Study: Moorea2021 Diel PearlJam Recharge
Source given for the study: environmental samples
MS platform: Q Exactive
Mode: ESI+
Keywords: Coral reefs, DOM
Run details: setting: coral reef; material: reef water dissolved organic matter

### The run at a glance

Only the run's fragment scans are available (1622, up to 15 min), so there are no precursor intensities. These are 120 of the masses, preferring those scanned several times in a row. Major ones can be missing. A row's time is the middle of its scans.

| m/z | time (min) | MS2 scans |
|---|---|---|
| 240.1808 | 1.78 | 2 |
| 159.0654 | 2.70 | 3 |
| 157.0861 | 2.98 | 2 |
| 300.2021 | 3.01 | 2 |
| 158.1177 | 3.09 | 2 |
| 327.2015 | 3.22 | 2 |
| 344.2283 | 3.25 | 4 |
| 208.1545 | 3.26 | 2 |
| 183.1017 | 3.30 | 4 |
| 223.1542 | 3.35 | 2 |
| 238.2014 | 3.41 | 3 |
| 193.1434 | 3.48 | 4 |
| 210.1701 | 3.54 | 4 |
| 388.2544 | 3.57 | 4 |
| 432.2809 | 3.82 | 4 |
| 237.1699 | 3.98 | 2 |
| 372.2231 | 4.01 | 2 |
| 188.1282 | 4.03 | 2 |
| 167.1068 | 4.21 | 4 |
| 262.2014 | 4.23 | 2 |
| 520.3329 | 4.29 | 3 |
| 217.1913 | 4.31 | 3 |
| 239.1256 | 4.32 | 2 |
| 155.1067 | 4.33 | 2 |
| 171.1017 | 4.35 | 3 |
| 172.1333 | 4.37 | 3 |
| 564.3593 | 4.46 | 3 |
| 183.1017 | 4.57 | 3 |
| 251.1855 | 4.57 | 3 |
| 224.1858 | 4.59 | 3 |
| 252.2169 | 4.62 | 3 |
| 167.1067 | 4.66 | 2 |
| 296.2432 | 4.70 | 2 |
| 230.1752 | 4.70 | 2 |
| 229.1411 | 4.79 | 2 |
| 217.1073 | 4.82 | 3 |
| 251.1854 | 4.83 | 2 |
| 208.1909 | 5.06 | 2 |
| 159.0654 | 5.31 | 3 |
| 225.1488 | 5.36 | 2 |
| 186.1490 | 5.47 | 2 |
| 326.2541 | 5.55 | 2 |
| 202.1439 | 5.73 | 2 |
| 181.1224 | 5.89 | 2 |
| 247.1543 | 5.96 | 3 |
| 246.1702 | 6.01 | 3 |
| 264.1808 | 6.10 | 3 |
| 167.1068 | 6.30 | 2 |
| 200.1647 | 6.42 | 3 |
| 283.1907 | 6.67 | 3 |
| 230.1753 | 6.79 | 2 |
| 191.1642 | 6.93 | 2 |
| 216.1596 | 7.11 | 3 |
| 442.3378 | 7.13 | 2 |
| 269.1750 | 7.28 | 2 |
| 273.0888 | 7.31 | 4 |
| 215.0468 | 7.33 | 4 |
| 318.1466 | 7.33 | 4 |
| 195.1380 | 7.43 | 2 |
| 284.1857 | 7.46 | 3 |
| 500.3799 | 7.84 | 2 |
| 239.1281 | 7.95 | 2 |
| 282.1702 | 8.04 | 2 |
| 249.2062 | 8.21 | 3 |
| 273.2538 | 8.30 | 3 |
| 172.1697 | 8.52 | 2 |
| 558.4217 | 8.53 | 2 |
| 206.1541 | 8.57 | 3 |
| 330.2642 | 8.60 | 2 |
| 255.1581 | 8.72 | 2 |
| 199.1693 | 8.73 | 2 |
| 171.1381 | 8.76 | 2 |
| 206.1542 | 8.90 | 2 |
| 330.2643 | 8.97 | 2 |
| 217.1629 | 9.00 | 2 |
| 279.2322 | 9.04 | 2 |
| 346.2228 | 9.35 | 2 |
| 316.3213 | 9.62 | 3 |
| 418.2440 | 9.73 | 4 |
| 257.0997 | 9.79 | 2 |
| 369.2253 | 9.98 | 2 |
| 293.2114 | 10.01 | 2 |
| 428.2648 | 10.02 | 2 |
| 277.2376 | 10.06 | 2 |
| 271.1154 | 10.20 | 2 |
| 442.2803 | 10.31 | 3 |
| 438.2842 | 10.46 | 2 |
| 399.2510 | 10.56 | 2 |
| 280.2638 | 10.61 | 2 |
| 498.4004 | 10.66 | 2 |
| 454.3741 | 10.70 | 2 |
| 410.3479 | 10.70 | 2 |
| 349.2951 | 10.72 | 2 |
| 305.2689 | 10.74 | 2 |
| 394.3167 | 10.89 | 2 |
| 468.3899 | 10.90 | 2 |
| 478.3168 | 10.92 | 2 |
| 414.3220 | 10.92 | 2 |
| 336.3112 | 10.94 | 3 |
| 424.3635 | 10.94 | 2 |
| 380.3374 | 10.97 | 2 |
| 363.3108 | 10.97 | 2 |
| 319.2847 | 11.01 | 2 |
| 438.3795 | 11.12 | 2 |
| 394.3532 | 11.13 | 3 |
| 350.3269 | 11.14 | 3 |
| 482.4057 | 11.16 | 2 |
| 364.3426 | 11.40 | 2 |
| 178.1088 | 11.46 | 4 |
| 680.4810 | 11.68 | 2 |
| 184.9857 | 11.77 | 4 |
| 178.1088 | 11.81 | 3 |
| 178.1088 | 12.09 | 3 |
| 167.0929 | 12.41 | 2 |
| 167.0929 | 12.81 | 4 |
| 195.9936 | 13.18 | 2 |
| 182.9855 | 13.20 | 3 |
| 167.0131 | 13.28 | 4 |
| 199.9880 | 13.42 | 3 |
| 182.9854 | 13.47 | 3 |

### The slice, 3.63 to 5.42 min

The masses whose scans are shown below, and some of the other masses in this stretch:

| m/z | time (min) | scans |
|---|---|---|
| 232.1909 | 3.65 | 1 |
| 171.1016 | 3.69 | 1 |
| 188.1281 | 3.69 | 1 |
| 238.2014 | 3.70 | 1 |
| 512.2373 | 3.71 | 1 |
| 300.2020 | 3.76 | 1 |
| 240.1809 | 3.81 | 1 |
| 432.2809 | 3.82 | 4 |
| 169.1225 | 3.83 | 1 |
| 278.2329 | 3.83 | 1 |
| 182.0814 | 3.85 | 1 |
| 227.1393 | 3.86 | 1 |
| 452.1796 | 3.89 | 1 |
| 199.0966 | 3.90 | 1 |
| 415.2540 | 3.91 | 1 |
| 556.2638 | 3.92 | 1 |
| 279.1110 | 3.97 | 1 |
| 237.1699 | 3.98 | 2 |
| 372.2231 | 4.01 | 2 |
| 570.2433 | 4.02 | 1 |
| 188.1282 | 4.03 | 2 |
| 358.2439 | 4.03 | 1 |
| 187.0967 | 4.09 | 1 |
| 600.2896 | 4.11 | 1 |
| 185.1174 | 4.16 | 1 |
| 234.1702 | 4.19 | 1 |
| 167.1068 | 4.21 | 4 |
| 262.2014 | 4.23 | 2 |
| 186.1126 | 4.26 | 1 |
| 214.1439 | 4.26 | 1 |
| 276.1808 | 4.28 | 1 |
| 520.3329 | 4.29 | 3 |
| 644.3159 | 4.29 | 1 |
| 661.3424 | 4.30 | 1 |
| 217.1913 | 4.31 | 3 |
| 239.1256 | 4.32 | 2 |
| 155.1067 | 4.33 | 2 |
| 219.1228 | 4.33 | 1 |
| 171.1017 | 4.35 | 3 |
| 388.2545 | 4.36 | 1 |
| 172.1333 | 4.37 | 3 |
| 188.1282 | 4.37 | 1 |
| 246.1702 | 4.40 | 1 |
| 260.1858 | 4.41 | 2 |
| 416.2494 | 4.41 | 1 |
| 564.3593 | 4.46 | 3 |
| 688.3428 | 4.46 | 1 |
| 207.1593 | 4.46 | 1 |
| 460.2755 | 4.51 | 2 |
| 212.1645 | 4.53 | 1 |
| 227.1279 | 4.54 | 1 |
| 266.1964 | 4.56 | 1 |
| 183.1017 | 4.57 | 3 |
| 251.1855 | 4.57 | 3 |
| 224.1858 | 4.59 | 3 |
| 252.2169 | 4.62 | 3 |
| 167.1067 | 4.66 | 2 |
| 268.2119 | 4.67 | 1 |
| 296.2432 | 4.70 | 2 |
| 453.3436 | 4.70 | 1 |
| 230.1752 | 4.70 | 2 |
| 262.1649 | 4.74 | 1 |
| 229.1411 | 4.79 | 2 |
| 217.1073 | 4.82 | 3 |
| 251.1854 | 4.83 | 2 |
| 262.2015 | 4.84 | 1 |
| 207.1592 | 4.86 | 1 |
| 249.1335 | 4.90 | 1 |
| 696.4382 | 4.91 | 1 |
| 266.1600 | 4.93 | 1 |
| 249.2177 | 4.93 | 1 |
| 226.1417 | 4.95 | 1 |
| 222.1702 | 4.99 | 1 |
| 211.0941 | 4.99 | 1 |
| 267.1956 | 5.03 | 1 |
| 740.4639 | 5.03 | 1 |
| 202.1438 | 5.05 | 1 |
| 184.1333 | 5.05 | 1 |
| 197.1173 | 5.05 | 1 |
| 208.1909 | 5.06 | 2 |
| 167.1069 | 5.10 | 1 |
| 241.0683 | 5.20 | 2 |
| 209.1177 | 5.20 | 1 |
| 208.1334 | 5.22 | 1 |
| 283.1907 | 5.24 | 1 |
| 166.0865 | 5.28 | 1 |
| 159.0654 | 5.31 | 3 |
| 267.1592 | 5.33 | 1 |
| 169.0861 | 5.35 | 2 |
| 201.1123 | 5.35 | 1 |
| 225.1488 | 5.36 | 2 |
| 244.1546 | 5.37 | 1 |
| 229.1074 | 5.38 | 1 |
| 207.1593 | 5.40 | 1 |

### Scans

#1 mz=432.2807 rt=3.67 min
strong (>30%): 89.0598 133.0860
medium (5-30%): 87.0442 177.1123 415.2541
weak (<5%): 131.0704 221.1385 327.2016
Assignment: [M+NH4]+ of C18H38O10, probably Nonaethylene glycol, OCCOCCOCCOCCOCCOCCOCCOCCOCCO. Confidence 0.88. Class: Organooxygen compounds.
Peak formulas, by exact mass:
- 415.2541 C18H39O10+
- 177.1123 C8H17O4+
- 133.0860 C6H13O3+
- 89.0598 C4H9O2+
- 87.0442 C4H7O2+
Ranked candidates for C18H38O10 [M+NH4]+:
- Nonaethylene glycol, OCCOCCOCCOCCOCCOCCOCCOCCOCCO, p=0.88
- something else, p=0.12

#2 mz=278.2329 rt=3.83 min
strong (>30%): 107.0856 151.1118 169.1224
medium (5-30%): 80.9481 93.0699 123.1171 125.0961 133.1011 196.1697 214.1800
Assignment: Best ion formula, uncertain: C14H32NO4+. Confidence 0.64.
Peak formulas, by exact mass:
- 214.1800 C12H24NO2+
- 196.1697 C12H22NO+
- 151.1118 C10H15O+
- 133.1011 C10H13+
- 125.0961 C8H13O+
- 123.1171 C9H15+
- 107.0856 C8H11+
- 93.0699 C7H9+

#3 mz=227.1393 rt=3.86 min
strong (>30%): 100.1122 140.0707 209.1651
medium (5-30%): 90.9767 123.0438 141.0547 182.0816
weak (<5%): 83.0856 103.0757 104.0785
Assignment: Ion formula C11H19N2O3+; adduct and structure open. Confidence 0.99.
Peak formulas, by exact mass:
- 182.0816 C9H12NO3+
- 141.0547 C7H9O3+
- 140.0707 C7H10NO2+
- 123.0438 C7H7O2+
- 100.1122 C6H14N+

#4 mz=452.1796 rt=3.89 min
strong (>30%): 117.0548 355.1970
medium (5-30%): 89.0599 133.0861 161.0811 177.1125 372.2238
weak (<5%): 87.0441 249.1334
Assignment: Ion C15H34NO12S+, likely [M+NH4]+ of C15H30O12S; structure open. Confidence 0.80. Class: Organic sulfuric acids and derivatives.
Peak formulas, by exact mass:
- 372.2238 C15H34NO9+
- 355.1970 C15H31O9+
- 177.1125 C8H17O4+
- 161.0811 C7H13O4+
- 133.0861 C6H13O3+
- 117.0548 C5H9O3+
- 89.0599 C4H9O2+
Ranked candidates for C15H30O12S [M+NH4]+:
- COC(=O)COCCOCCOCCOCCOCCOCCOS(=O)(=O)O (in silico), p=0.16
- something else, p=0.84

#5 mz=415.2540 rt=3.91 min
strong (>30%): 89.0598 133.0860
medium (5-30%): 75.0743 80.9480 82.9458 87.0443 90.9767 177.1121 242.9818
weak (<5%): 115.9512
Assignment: [M+H]+ of C18H38O10: Nonaethylene glycol, OCCOCCOCCOCCOCCOCCOCCOCCOCCO. Confidence 0.90. Class: Organooxygen compounds.
Peak formulas, by exact mass:
- 177.1121 C8H17O4+
- 133.0860 C6H13O3+
- 89.0598 C4H9O2+
- 87.0443 C4H7O2+
Ranked candidates for C18H38O10 [M+H]+:
- Nonaethylene glycol, OCCOCCOCCOCCOCCOCCOCCOCCOCCO, p=0.90
- something else, p=0.10

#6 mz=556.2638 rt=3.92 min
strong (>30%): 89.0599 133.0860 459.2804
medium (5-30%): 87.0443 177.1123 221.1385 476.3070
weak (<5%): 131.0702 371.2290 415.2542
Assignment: Tentatively O=S(=O)(O)OCCOCCOCCOCCOCCOCCOCCOCCOCCOCCO (C20H42O14S, [M+NH4]+). Confidence 0.65. Class: Organic sulfuric acids and derivatives.
Peak formulas, by exact mass:
- 459.2804 C20H43O11+
- 221.1385 C10H21O5+
- 177.1123 C8H17O4+
- 133.0860 C6H13O3+
- 89.0599 C4H9O2+
- 87.0443 C4H7O2+
Ranked candidates for C20H42O14S [M+NH4]+:
- O=S(=O)(O)OCCOCCOCCOCCOCCOCCOCCOCCOCCOCCO, p=0.65
- something else, p=0.35

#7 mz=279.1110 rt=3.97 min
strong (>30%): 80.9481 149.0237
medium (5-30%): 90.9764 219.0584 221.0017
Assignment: Best ion formula, uncertain: C12H20KN2O3+. This ion alone may not settle the call. Some main peaks are unassigned, so the spectrum may be mixed.

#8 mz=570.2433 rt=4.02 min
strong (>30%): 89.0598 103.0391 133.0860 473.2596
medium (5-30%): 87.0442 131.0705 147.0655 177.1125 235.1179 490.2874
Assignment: Precursor loses SO3 to 490.2874. By mass alone: 147.0655 C6H11O4+, 133.0860 C6H13O3+, 131.0705 C6H11O3+, 103.0391 C4H7O3+, 89.0598 C4H9O2+, 87.0442 C4H7O2+. No formula scored well. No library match.

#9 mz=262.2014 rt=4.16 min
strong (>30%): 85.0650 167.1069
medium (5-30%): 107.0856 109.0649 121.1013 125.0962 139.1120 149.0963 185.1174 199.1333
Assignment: Ion C13H28NO4+, likely [M+NH4]+ of C13H24O4; structure open. Confidence 0.79.
Peak formulas, by exact mass:
- 199.1333 C11H19O3+
- 185.1174 C10H17O3+
- 167.1069 C10H15O2+
- 149.0963 C10H13O+
- 139.1120 C9H15O+
- 125.0962 C8H13O+
- 121.1013 C9H13+
- 109.0649 C7H9O+
- 107.0856 C8H11+
- 85.0650 C5H9O+

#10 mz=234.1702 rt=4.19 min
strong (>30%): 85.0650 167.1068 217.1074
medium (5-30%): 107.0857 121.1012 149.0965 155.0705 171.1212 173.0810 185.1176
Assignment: Ion C11H24NO4+, likely [M+NH4]+ of C11H20O4; structure open. Confidence 0.98.
Peak formulas, by exact mass:
- 185.1176 C10H17O3+
- 167.1068 C10H15O2+
- 149.0965 C10H13O+
- 121.1012 C9H13+
- 107.0857 C8H11+
- 85.0650 C5H9O+

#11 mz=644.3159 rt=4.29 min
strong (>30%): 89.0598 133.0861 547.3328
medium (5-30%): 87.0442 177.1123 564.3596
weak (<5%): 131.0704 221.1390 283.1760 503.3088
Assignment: Tentatively O=S(=O)(O)OCCOCCOCCOCCOCCOCCOCCOCCOCCOCCOCCOCCO (C24H50O16S, [M+NH4]+). Confidence 0.64.
Peak formulas, by exact mass:
- 547.3328 C24H51O13+
- 221.1390 C10H21O5+
- 177.1123 C8H17O4+
- 133.0861 C6H13O3+
- 89.0598 C4H9O2+
- 87.0442 C4H7O2+
Ranked candidates for C24H50O16S [M+NH4]+:
- O=S(=O)(O)OCCOCCOCCOCCOCCOCCOCCOCCOCCOCCOCCOCCO, p=0.64
- something else, p=0.36

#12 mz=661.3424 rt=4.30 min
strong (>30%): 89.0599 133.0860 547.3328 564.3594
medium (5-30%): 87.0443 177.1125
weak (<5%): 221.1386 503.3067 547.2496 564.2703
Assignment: Best ion formula, uncertain: C24H57N2O16S+. This ion alone may not settle the call. Confidence 0.78.
Peak formulas, by exact mass:
- 503.3067 C22H47O12+
- 221.1386 C10H21O5+
- 177.1125 C8H17O4+
- 133.0860 C6H13O3+
- 89.0599 C4H9O2+
- 87.0443 C4H7O2+

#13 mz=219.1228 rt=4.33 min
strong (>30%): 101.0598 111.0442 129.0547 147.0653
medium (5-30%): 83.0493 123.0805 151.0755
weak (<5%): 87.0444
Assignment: Ion C10H19O5+, likely [M+H]+ of C10H18O5; structure open. Confidence 0.99.
Peak formulas, by exact mass:
- 151.0755 C9H11O2+
- 147.0653 C6H11O4+
- 129.0547 C6H9O3+
- 123.0805 C8H11O+
- 111.0442 C6H7O2+
- 101.0598 C5H9O2+
- 83.0493 C5H7O+

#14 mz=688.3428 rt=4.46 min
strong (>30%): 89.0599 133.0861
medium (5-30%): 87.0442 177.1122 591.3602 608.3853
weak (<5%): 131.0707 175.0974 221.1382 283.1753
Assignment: Best ion formula, uncertain: C26H58NO17S+. Confidence 0.61.
Peak formulas, by exact mass:
- 591.3602 C26H55O14+
- 221.1382 C10H21O5+
- 177.1122 C8H17O4+
- 133.0861 C6H13O3+
- 89.0599 C4H9O2+
- 87.0442 C4H7O2+
Ranked candidates for C26H54O17S [M+NH4]+:
- O=S(=O)(O)OCCOCCOCCOCCOCCOCCOCCOCCOCCOCCOCCOCCOCCO, p=0.49
- something else, p=0.51

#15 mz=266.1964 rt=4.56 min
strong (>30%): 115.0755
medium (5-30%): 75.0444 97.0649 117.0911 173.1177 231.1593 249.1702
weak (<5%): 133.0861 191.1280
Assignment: Ion C12H28NO5+, likely [M+NH4]+ of C12H24O5; structure open. Confidence 0.99.
Peak formulas, by exact mass:
- 249.1702 C12H25O5+
- 231.1593 C12H23O4+
- 173.1177 C9H17O3+
- 133.0861 C6H13O3+
- 117.0911 C6H13O2+
- 115.0755 C6H11O2+
- 97.0649 C6H9O+
- 75.0444 C3H7O2+

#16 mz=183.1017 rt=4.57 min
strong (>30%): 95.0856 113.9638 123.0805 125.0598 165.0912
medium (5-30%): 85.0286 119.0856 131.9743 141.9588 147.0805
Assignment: Ion C10H15O3+, likely [M+H]+ of C10H14O3; structure open. Confidence 0.81.
Peak formulas, by exact mass:
- 165.0912 C10H13O2+
- 147.0805 C10H11O+
- 125.0598 C7H9O2+
- 123.0805 C8H11O+
- 119.0856 C9H11+
- 95.0856 C7H11+
- 85.0286 C4H5O2+

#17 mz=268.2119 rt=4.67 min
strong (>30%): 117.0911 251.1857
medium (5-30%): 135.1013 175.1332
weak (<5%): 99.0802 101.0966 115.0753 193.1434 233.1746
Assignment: Ion C12H30NO5+, likely [M+NH4]+ of C12H26O5; structure open. Confidence 0.99. Class: Organooxygen compounds.
Peak formulas, by exact mass:
- 251.1857 C12H27O5+
- 175.1332 C9H19O3+
- 135.1013 C6H15O3+
- 117.0911 C6H13O2+
Ranked candidates for C12H26O5 [M+NH4]+:
- 3-[3-[3-(3-hydroxypropoxy)propoxy]propoxy]propan-1-ol, OCCCOCCCOCCCOCCCO, p=0.22
- CC(O)COCC(C)OC(C)COCC(C)O, p=0.10
- CC(O)COC(C)COCC(C)OCC(C)O, p=0.03
- something else, p=0.65

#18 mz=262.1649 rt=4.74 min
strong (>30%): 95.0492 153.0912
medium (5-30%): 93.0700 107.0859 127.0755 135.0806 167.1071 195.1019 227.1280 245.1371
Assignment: Ion formula C12H24NO5+; adduct and structure open. Confidence 1.00.
Peak formulas, by exact mass:
- 227.1280 C12H19O4+
- 195.1019 C11H15O3+
- 167.1071 C10H15O2+
- 153.0912 C9H13O2+
- 135.0806 C9H11O+
- 127.0755 C7H11O2+
- 107.0859 C8H11+
- 95.0492 C6H7O+
- 93.0700 C7H9+

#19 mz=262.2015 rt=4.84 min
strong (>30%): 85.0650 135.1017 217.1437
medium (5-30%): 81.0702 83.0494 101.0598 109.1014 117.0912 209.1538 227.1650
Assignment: Ion C13H28NO4+, likely [M+NH4]+ of C13H24O4; structure open. Confidence 0.94.
Peak formulas, by exact mass:
- 227.1650 C13H23O3+
- 217.1437 C11H21O4+
- 209.1538 C13H21O2+
- 135.1017 C6H15O3+
- 117.0912 C6H13O2+
- 109.1014 C8H13+
- 101.0598 C5H9O2+
- 85.0650 C5H9O+
- 83.0494 C5H7O+
- 81.0702 C6H9+

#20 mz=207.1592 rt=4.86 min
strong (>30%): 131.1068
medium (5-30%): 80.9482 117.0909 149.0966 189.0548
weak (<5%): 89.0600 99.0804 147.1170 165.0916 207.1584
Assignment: Ion C10H23O4+, likely [M+H]+ of C10H22O4; structure open. Confidence 0.97. Class: Organooxygen compounds.
Peak formulas, by exact mass:
- 207.1584 C10H23O4+ precursor
- 131.1068 C7H15O2+
- 117.0909 C6H13O2+
- 89.0600 C4H9O2+
Ranked candidates for C10H22O4 [M+H]+:
- COCC(C)OCC(C)OCC(C)O, p=0.16
- 3-[3-(3-methoxypropoxy)propoxy]propan-1-ol, COCCCOCCCOCCCO, p=0.04
- something else, p=0.80

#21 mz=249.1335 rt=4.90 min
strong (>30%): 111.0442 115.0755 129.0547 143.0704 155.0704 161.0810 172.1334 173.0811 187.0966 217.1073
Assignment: Ion C11H21O6+, likely [M+H]+ of C11H20O6; structure open. Confidence 0.98.
Peak formulas, by exact mass:
- 217.1073 C10H17O5+
- 187.0966 C9H15O4+
- 173.0811 C8H13O4+
- 161.0810 C7H13O4+
- 155.0704 C8H11O3+
- 143.0704 C7H11O3+
- 129.0547 C6H9O3+
- 115.0755 C6H11O2+
- 111.0442 C6H7O2+
Ranked candidates for C11H20O6 [M+H]+:
- 6-O-[2-(2-hydroxyethoxy)ethyl] 1-O-methyl hexanedioate, COC(=O)CCCCC(=O)OCCOCCO (in silico), p=0.13
- O=C(O)CCCCCC(=O)OCCOCCO (in silico), p=0.04
- something else, p=0.83

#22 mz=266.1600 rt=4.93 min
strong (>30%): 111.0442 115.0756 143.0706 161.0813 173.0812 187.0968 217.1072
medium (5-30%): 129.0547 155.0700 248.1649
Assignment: Appears at about the same time as scan 21, and the two masses fit one molecule, C11H20O6, as [M+H]+ there and [M+NH4]+ here. That would make the ion C11H24NO6+.
Peak formulas, by exact mass:
- 217.1072 C10H17O5+
- 187.0968 C9H15O4+
- 173.0812 C8H13O4+
- 161.0813 C7H13O4+
- 155.0700 C8H11O3+
- 143.0706 C7H11O3+
- 129.0547 C6H9O3+
- 115.0756 C6H11O2+
- 111.0442 C6H7O2+
Ranked candidates for C11H20O6 [M+NH4]+:
- 6-O-[2-(2-hydroxyethoxy)ethyl] 1-O-methyl hexanedioate, COC(=O)CCCCC(=O)OCCOCCO (in silico), p=0.15
- O=C(O)CCCCCC(=O)OCCOCCO (in silico), p=0.03
- something else, p=0.82

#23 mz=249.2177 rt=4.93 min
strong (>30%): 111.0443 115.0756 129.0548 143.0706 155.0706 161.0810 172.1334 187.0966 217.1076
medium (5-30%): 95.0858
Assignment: Candidate ion formulas, none certain: C12H29N2O3+, score 0.09. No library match.

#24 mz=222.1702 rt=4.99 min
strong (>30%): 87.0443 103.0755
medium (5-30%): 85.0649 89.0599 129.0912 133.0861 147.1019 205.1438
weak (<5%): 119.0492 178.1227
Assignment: Ion formula C10H24NO4+; adduct and structure open. Confidence 0.99.
Peak formulas, by exact mass:
- 205.1438 C10H21O4+
- 147.1019 C7H15O3+
- 133.0861 C6H13O3+
- 129.0912 C7H13O2+
- 103.0755 C5H11O2+
- 89.0599 C4H9O2+
- 87.0443 C4H7O2+
- 85.0649 C5H9O+

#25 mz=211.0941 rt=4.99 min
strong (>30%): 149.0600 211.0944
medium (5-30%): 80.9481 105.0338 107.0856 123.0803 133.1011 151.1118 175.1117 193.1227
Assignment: Best ion formula, uncertain: C9H16NaO4+. The call may need more than this one scan.

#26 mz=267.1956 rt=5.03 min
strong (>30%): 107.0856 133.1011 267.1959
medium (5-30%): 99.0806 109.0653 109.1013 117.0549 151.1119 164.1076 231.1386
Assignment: Ion formula C16H27O3+; adduct and structure open. Confidence 1.00.
Peak formulas, by exact mass:
- 267.1959 C16H27O3+ precursor
- 151.1119 C10H15O+
- 133.1011 C10H13+
- 117.0549 C5H9O3+
- 109.1013 C8H13+
- 109.0653 C7H9O+
- 107.0856 C8H11+
- 99.0806 C6H11O+

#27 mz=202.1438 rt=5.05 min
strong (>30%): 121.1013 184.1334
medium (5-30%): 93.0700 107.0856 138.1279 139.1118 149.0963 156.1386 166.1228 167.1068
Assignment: Tentatively 10-amino-10-oxodecanoic acid, NC(=O)CCCCCCCCC(=O)O (C10H19NO3, [M+H]+). Confidence 0.62. Class: Fatty Acyls.
Peak formulas, by exact mass:
- 184.1334 C10H18NO2+
- 167.1068 C10H15O2+
- 166.1228 C10H16NO+
- 156.1386 C9H18NO+
- 149.0963 C10H13O+
- 139.1118 C9H15O+
- 138.1279 C9H16N+
- 121.1013 C9H13+
- 107.0856 C8H11+
- 93.0700 C7H9+
Ranked candidates for C10H19NO3 [M+H]+:
- 10-amino-10-oxodecanoic acid, NC(=O)CCCCCCCCC(=O)O, p=0.62
- 8-amino-3,6-dimethyl-8-oxooctanoic acid, CC(CCC(C)CC(=O)O)CC(N)=O, p=0.08
- something else, p=0.30

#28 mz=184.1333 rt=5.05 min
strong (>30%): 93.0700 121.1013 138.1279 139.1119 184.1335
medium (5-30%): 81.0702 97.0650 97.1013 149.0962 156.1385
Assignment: Comes out with scan 27, and the two masses fit one molecule, C10H19NO3, as [M+H]+ there and [M+H-H2O]+ here. The ion is then C10H18NO2+.
Peak formulas, by exact mass:
- 184.1335 C10H18NO2+ precursor
- 156.1385 C9H18NO+
- 149.0962 C10H13O+
- 139.1119 C9H15O+
- 138.1279 C9H16N+
- 121.1013 C9H13+
- 97.1013 C7H13+
- 97.0650 C6H9O+
- 93.0700 C7H9+
- 81.0702 C6H9+

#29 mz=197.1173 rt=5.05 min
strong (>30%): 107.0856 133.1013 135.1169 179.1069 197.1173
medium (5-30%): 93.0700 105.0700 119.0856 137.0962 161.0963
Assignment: Level 2: Loliolide | C11H16O3 | [M+H]+ | CC1(C)CC(O)CC2(C)OC(=O)C=C12. Compound class: Organoheterocyclic compounds > Benzofurans.
Peak formulas, by exact mass:
- 197.1173 C11H17O3+ precursor
- 179.1069 C11H15O2+
- 161.0963 C11H13O+
- 137.0962 C9H13O+
- 135.1169 C10H15+
- 133.1013 C10H13+
- 119.0856 C9H11+
- 107.0856 C8H11+
- 105.0700 C8H9+
- 93.0700 C7H9+

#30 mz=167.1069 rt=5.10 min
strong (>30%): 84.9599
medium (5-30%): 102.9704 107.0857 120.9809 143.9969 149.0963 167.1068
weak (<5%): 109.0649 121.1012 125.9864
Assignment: Best ion formula, uncertain: C10H15O2+. Some main peaks are unassigned, so the spectrum may be mixed.

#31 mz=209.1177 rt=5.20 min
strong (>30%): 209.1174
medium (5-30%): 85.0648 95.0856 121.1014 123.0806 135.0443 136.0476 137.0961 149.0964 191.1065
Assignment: Ion formula C12H17O3+; adduct and structure open. Confidence 0.98.
Peak formulas, by exact mass:
- 209.1174 C12H17O3+ precursor
- 191.1065 C12H15O2+
- 149.0964 C10H13O+
- 137.0961 C9H13O+
- 135.0443 C8H7O2+
- 123.0806 C8H11O+
- 121.1014 C9H13+
- 95.0856 C7H11+
- 85.0648 C5H9O+

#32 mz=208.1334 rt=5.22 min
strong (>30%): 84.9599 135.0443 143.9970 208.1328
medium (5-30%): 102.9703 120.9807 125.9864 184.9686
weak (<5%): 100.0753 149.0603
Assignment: Ion formula C12H18NO2+; adduct and structure open.

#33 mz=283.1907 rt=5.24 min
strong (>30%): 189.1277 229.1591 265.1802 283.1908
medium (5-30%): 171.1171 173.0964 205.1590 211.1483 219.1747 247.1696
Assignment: Ion C16H27O4+, likely [M+H]+ of C16H26O4; structure open. Confidence 0.98.
Peak formulas, by exact mass:
- 283.1908 C16H27O4+ precursor
- 265.1802 C16H25O3+
- 247.1696 C16H23O2+
- 229.1591 C16H21O+
- 219.1747 C15H23O+
- 211.1483 C16H19+
- 205.1590 C14H21O+
- 189.1277 C13H17O+
- 171.1171 C13H15+

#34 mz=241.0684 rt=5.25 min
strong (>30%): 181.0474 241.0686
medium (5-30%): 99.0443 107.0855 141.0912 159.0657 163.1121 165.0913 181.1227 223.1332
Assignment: Ion C9H14NaO6+, likely [M+Na]+ of C9H14O6; structure open. Confidence 0.90.
Peak formulas, by exact mass:
- 241.0686 C9H14NaO6+ precursor
- 181.0474 C7H10NaO4+
- 159.0657 C7H11O4+
- 99.0443 C5H7O2+
Ranked candidates for C9H14O6 [M+Na]+:
- triacetin, CC(=O)OCC(COC(C)=O)OC(C)=O, p=0.34
- 3-acetyloxy-2-(acetyloxymethyl)-2-methylpropanoic acid, CC(=O)OCC(C)(COC(C)=O)C(=O)O, p=0.05
- something else, p=0.61

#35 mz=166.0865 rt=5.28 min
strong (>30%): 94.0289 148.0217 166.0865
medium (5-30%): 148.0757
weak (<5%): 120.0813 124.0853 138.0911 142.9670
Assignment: Ion formula C9H12NO2+; adduct and structure open. Confidence 0.99.
Peak formulas, by exact mass:
- 166.0865 C9H12NO2+ precursor
- 148.0757 C9H10NO+
- 120.0813 C8H10N+
- 94.0289 C5H4NO+
Ranked candidates for C9H11NO2 [M+H]+:
- 3-propan-2-yl-3H-pyrrolo[1,2-c][1,3]oxazol-1-one, CC(C)C1OC(=O)c2cccn21, p=0.10
- something else, p=0.90

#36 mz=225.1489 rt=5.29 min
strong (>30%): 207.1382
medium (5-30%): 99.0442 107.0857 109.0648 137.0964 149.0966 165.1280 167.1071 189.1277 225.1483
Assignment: Ion C13H21O3+, likely [M+H]+ of C13H20O3; structure open. Confidence 0.90.
Peak formulas, by exact mass:
- 225.1483 C13H21O3+ precursor
- 207.1382 C13H19O2+
- 189.1277 C13H17O+
- 167.1071 C10H15O2+
- 165.1280 C11H17O+
- 149.0966 C10H13O+
- 137.0964 C9H13O+
- 109.0648 C7H9O+
- 107.0857 C8H11+
- 99.0442 C5H7O2+

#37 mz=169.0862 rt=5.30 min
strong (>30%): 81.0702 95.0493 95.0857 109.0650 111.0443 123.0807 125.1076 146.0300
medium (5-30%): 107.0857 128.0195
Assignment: Ion formula C9H13O3+; adduct and structure open. Confidence 1.00.
Peak formulas, by exact mass:
- 123.0807 C8H11O+
- 111.0443 C6H7O2+
- 109.0650 C7H9O+
- 107.0857 C8H11+
- 95.0857 C7H11+
- 95.0493 C6H7O+
- 81.0702 C6H9+
Ranked candidates for C9H12O3 [M+H]+:
- 3-methyl-2-(3-oxobutyl)-2H-furan-5-one, CC(=O)CCC1OC(=O)C=C1C, p=0.09
- Epoxyoxophorone, CC1(C)CC(=O)C2OC2(C)C1=O, p=0.04
- 2-(3-oxobutyl)cyclopentane-1,3-dione, CC(=O)CCC1C(=O)CCC1=O, p=0.03
- CC(=O)CCC1=C(C)COC1=O (in silico), p=0.03
- something else, p=0.81

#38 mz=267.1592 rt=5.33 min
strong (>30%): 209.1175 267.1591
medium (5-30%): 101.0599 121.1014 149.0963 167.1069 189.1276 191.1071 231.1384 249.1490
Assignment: Ion formula C15H23O4+; adduct and structure open. Confidence 1.00.
Peak formulas, by exact mass:
- 267.1591 C15H23O4+ precursor
- 249.1490 C15H21O3+
- 231.1384 C15H19O2+
- 209.1175 C12H17O3+
- 191.1071 C12H15O2+
- 189.1276 C13H17O+
- 167.1069 C10H15O2+
- 149.0963 C10H13O+
- 121.1014 C9H13+
- 101.0599 C5H9O2+

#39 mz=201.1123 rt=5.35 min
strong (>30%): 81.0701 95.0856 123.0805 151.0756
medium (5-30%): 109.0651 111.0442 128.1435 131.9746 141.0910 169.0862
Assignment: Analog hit: Cantharidin | CC12C(=O)OC(=O)C1(C)C1CCC2O1 | [M+H]+ | delta +4.0313 | +H4. So [M+H]+ of C10H16O4. The scaffold is a hypothesis.
Peak formulas, by exact mass:
- 169.0862 C9H13O3+
- 151.0756 C9H11O2+
- 141.0910 C8H13O2+
- 123.0805 C8H11O+
- 109.0651 C7H9O+
- 95.0856 C7H11+
- 81.0701 C6H9+

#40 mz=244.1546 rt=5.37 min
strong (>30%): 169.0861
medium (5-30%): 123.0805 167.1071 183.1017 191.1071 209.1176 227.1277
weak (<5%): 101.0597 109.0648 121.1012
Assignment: Ion formula C12H22NO4+; adduct and structure open. Confidence 1.00.
Peak formulas, by exact mass:
- 227.1277 C12H19O4+
- 209.1176 C12H17O3+
- 191.1071 C12H15O2+
- 183.1017 C10H15O3+
- 169.0861 C9H13O3+
- 167.1071 C10H15O2+
- 123.0805 C8H11O+

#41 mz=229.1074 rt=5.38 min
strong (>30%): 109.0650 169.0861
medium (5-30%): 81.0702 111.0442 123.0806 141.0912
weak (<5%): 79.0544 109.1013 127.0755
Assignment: Ion C11H17O5+, likely [M+H]+ of C11H16O5; structure open. Confidence 0.95.
Peak formulas, by exact mass:
- 169.0861 C9H13O3+
- 141.0912 C8H13O2+
- 123.0806 C8H11O+
- 111.0442 C6H7O2+
- 109.0650 C7H9O+
- 81.0702 C6H9+
- 79.0544 C6H7+

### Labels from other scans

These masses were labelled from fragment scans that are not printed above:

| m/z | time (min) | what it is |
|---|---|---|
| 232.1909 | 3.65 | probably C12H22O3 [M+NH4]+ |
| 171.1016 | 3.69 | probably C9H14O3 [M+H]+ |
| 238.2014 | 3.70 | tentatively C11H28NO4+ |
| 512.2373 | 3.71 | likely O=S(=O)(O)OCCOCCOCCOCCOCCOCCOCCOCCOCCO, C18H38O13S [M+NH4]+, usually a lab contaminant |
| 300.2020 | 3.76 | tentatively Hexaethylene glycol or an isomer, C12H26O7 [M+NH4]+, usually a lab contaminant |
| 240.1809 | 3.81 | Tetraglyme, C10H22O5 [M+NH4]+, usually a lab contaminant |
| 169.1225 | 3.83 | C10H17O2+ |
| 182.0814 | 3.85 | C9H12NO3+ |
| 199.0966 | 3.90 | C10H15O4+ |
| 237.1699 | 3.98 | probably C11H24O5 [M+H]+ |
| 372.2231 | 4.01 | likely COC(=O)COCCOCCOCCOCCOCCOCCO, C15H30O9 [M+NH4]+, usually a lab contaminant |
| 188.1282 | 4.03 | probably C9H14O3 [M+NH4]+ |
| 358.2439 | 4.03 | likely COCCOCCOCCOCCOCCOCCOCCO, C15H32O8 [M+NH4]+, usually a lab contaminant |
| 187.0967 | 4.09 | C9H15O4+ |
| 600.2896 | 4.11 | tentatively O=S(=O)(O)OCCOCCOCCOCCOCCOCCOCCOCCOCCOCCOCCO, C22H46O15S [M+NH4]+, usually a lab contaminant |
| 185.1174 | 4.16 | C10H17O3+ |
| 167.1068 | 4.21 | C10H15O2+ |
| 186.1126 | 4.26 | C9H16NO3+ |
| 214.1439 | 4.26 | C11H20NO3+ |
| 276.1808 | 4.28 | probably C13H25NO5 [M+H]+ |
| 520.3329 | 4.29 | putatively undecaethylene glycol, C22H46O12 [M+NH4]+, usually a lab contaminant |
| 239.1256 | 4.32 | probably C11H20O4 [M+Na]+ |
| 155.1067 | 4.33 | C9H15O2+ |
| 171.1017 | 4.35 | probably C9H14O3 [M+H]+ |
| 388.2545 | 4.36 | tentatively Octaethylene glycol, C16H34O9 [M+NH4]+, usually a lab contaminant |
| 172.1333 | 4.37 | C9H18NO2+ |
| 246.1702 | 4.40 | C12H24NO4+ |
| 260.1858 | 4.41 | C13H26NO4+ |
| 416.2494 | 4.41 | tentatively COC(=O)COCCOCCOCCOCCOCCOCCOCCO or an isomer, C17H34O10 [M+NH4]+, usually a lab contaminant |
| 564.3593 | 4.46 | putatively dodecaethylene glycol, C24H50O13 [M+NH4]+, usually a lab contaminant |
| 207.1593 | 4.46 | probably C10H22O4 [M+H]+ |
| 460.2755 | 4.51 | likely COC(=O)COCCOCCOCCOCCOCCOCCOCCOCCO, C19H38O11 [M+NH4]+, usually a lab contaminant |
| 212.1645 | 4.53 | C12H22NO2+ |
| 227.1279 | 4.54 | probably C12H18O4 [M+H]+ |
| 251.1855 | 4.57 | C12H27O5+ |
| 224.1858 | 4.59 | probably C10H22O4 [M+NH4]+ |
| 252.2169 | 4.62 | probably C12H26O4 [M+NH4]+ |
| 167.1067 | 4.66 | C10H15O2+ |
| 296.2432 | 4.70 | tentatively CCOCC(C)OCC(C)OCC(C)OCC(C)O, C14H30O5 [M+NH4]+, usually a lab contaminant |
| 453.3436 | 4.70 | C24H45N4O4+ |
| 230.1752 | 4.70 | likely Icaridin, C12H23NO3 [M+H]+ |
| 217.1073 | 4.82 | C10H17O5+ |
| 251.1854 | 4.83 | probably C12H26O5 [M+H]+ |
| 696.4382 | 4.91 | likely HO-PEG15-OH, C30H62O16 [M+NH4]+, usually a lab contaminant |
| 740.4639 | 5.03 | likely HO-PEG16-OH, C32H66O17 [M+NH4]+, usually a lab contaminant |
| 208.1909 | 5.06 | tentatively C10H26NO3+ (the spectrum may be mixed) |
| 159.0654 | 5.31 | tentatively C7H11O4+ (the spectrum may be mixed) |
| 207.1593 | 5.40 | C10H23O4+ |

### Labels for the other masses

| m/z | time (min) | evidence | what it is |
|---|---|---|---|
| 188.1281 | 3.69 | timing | probably [M+NH4]+ of the molecule that gives 171.1016 (C9H14O3) |
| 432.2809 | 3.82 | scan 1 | likely Nonaethylene glycol, C18H38O10 [M+NH4]+, usually a lab contaminant |
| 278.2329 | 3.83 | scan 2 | tentatively C14H32NO4+ |
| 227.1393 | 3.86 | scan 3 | C11H19N2O3+ |
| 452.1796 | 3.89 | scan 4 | probably C15H30O12S [M+NH4]+ |
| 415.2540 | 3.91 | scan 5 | Nonaethylene glycol, C18H38O10 [M+H]+, usually a lab contaminant |
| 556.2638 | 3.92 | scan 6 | tentatively O=S(=O)(O)OCCOCCOCCOCCOCCOCCOCCOCCOCCOCCO, C20H42O14S [M+NH4]+, usually a lab contaminant |
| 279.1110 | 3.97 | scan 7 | tentatively C12H20KN2O3+ (the spectrum may be mixed) |
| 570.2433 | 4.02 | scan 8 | unknown |
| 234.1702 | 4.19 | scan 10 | probably C11H20O4 [M+NH4]+ |
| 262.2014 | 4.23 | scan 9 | probably C13H24O4 [M+NH4]+ |
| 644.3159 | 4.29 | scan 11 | tentatively O=S(=O)(O)OCCOCCOCCOCCOCCOCCOCCOCCOCCOCCOCCOCCO, C24H50O16S [M+NH4]+, usually a lab contaminant |
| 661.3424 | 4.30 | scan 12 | tentatively C24H57N2O16S+ |
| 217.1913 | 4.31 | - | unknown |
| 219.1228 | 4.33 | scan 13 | probably C10H18O5 [M+H]+ |
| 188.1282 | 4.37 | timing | probably [M+NH4]+ of the molecule that gives 171.1017 (C9H14O3) |
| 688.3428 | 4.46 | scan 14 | tentatively C26H58NO17S+, in a PEG-type series, so probably a contaminant |
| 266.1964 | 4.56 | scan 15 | probably C12H24O5 [M+NH4]+ |
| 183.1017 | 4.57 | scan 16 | probably C10H14O3 [M+H]+ |
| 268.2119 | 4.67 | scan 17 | probably C12H26O5 [M+NH4]+ |
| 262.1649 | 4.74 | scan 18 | C12H24NO5+ |
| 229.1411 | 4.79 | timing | probably [M+Na]+ of the molecule that gives 207.1592 (C10H22O4) |
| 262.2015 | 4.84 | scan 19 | probably C13H24O4 [M+NH4]+ |
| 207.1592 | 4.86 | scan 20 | probably C10H22O4 [M+H]+ |
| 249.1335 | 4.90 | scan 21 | probably C11H20O6 [M+H]+ |
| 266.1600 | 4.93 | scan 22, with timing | probably [M+NH4]+ of the molecule that gives 249.1335 (C11H20O6) |
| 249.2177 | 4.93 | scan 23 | unknown |
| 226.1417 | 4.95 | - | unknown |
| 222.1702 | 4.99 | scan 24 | C10H24NO4+ |
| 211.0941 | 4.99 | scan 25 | tentatively C9H16NaO4+ |
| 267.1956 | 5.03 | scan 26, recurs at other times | C16H27O3+ (perhaps background, or a peak's tail) |
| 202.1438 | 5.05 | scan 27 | tentatively 10-amino-10-oxodecanoic acid, C10H19NO3 [M+H]+ |
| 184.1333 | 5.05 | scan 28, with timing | probably [M+H-H2O]+ of the molecule that gives 202.1438 (tentatively 10-amino-10-oxodecanoic acid) |
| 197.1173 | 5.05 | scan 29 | putatively Loliolide, C11H16O3 [M+H]+ |
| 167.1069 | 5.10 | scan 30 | tentatively C10H15O2+ (the spectrum may be mixed) |
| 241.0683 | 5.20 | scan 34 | probably C9H14O6 [M+Na]+ |
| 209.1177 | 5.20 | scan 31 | C12H17O3+ |
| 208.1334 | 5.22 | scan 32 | probably C12H18NO2+ |
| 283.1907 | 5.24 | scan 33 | probably C16H26O4 [M+H]+ |
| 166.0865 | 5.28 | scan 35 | C9H12NO2+ |
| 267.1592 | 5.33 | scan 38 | C15H23O4+ |
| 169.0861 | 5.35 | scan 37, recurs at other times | C9H13O3+ (perhaps background, or a peak's tail) |
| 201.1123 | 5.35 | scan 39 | probably C10H16O4 [M+H]+ |
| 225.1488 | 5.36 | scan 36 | probably C13H20O3 [M+H]+ |
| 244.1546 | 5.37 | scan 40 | C12H22NO4+ |
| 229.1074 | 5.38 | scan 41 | probably C11H16O5 [M+H]+ |

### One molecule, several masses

- At 3.69 min, 2 masses probably come from one molecule, C9H14O3: 171.1016 [M+H]+ and 188.1281 [M+NH4]+.
- At 4.35 min, 2 masses probably come from one molecule, C9H14O3: 171.1017 [M+H]+ and 188.1282 [M+NH4]+.
- At 4.86 min, 2 masses probably come from one molecule, C10H22O4: 207.1592 [M+H]+ and 229.1411 [M+Na]+.
- At 4.90 min, 2 masses probably come from one molecule, C11H20O6: 249.1335 [M+H]+ and 266.1600 [M+NH4]+.
- At 5.05 min, 2 masses probably come from one molecule, tentatively 10-amino-10-oxodecanoic acid (C10H19NO3): 202.1438 [M+H]+ and 184.1333 [M+H-H2O]+.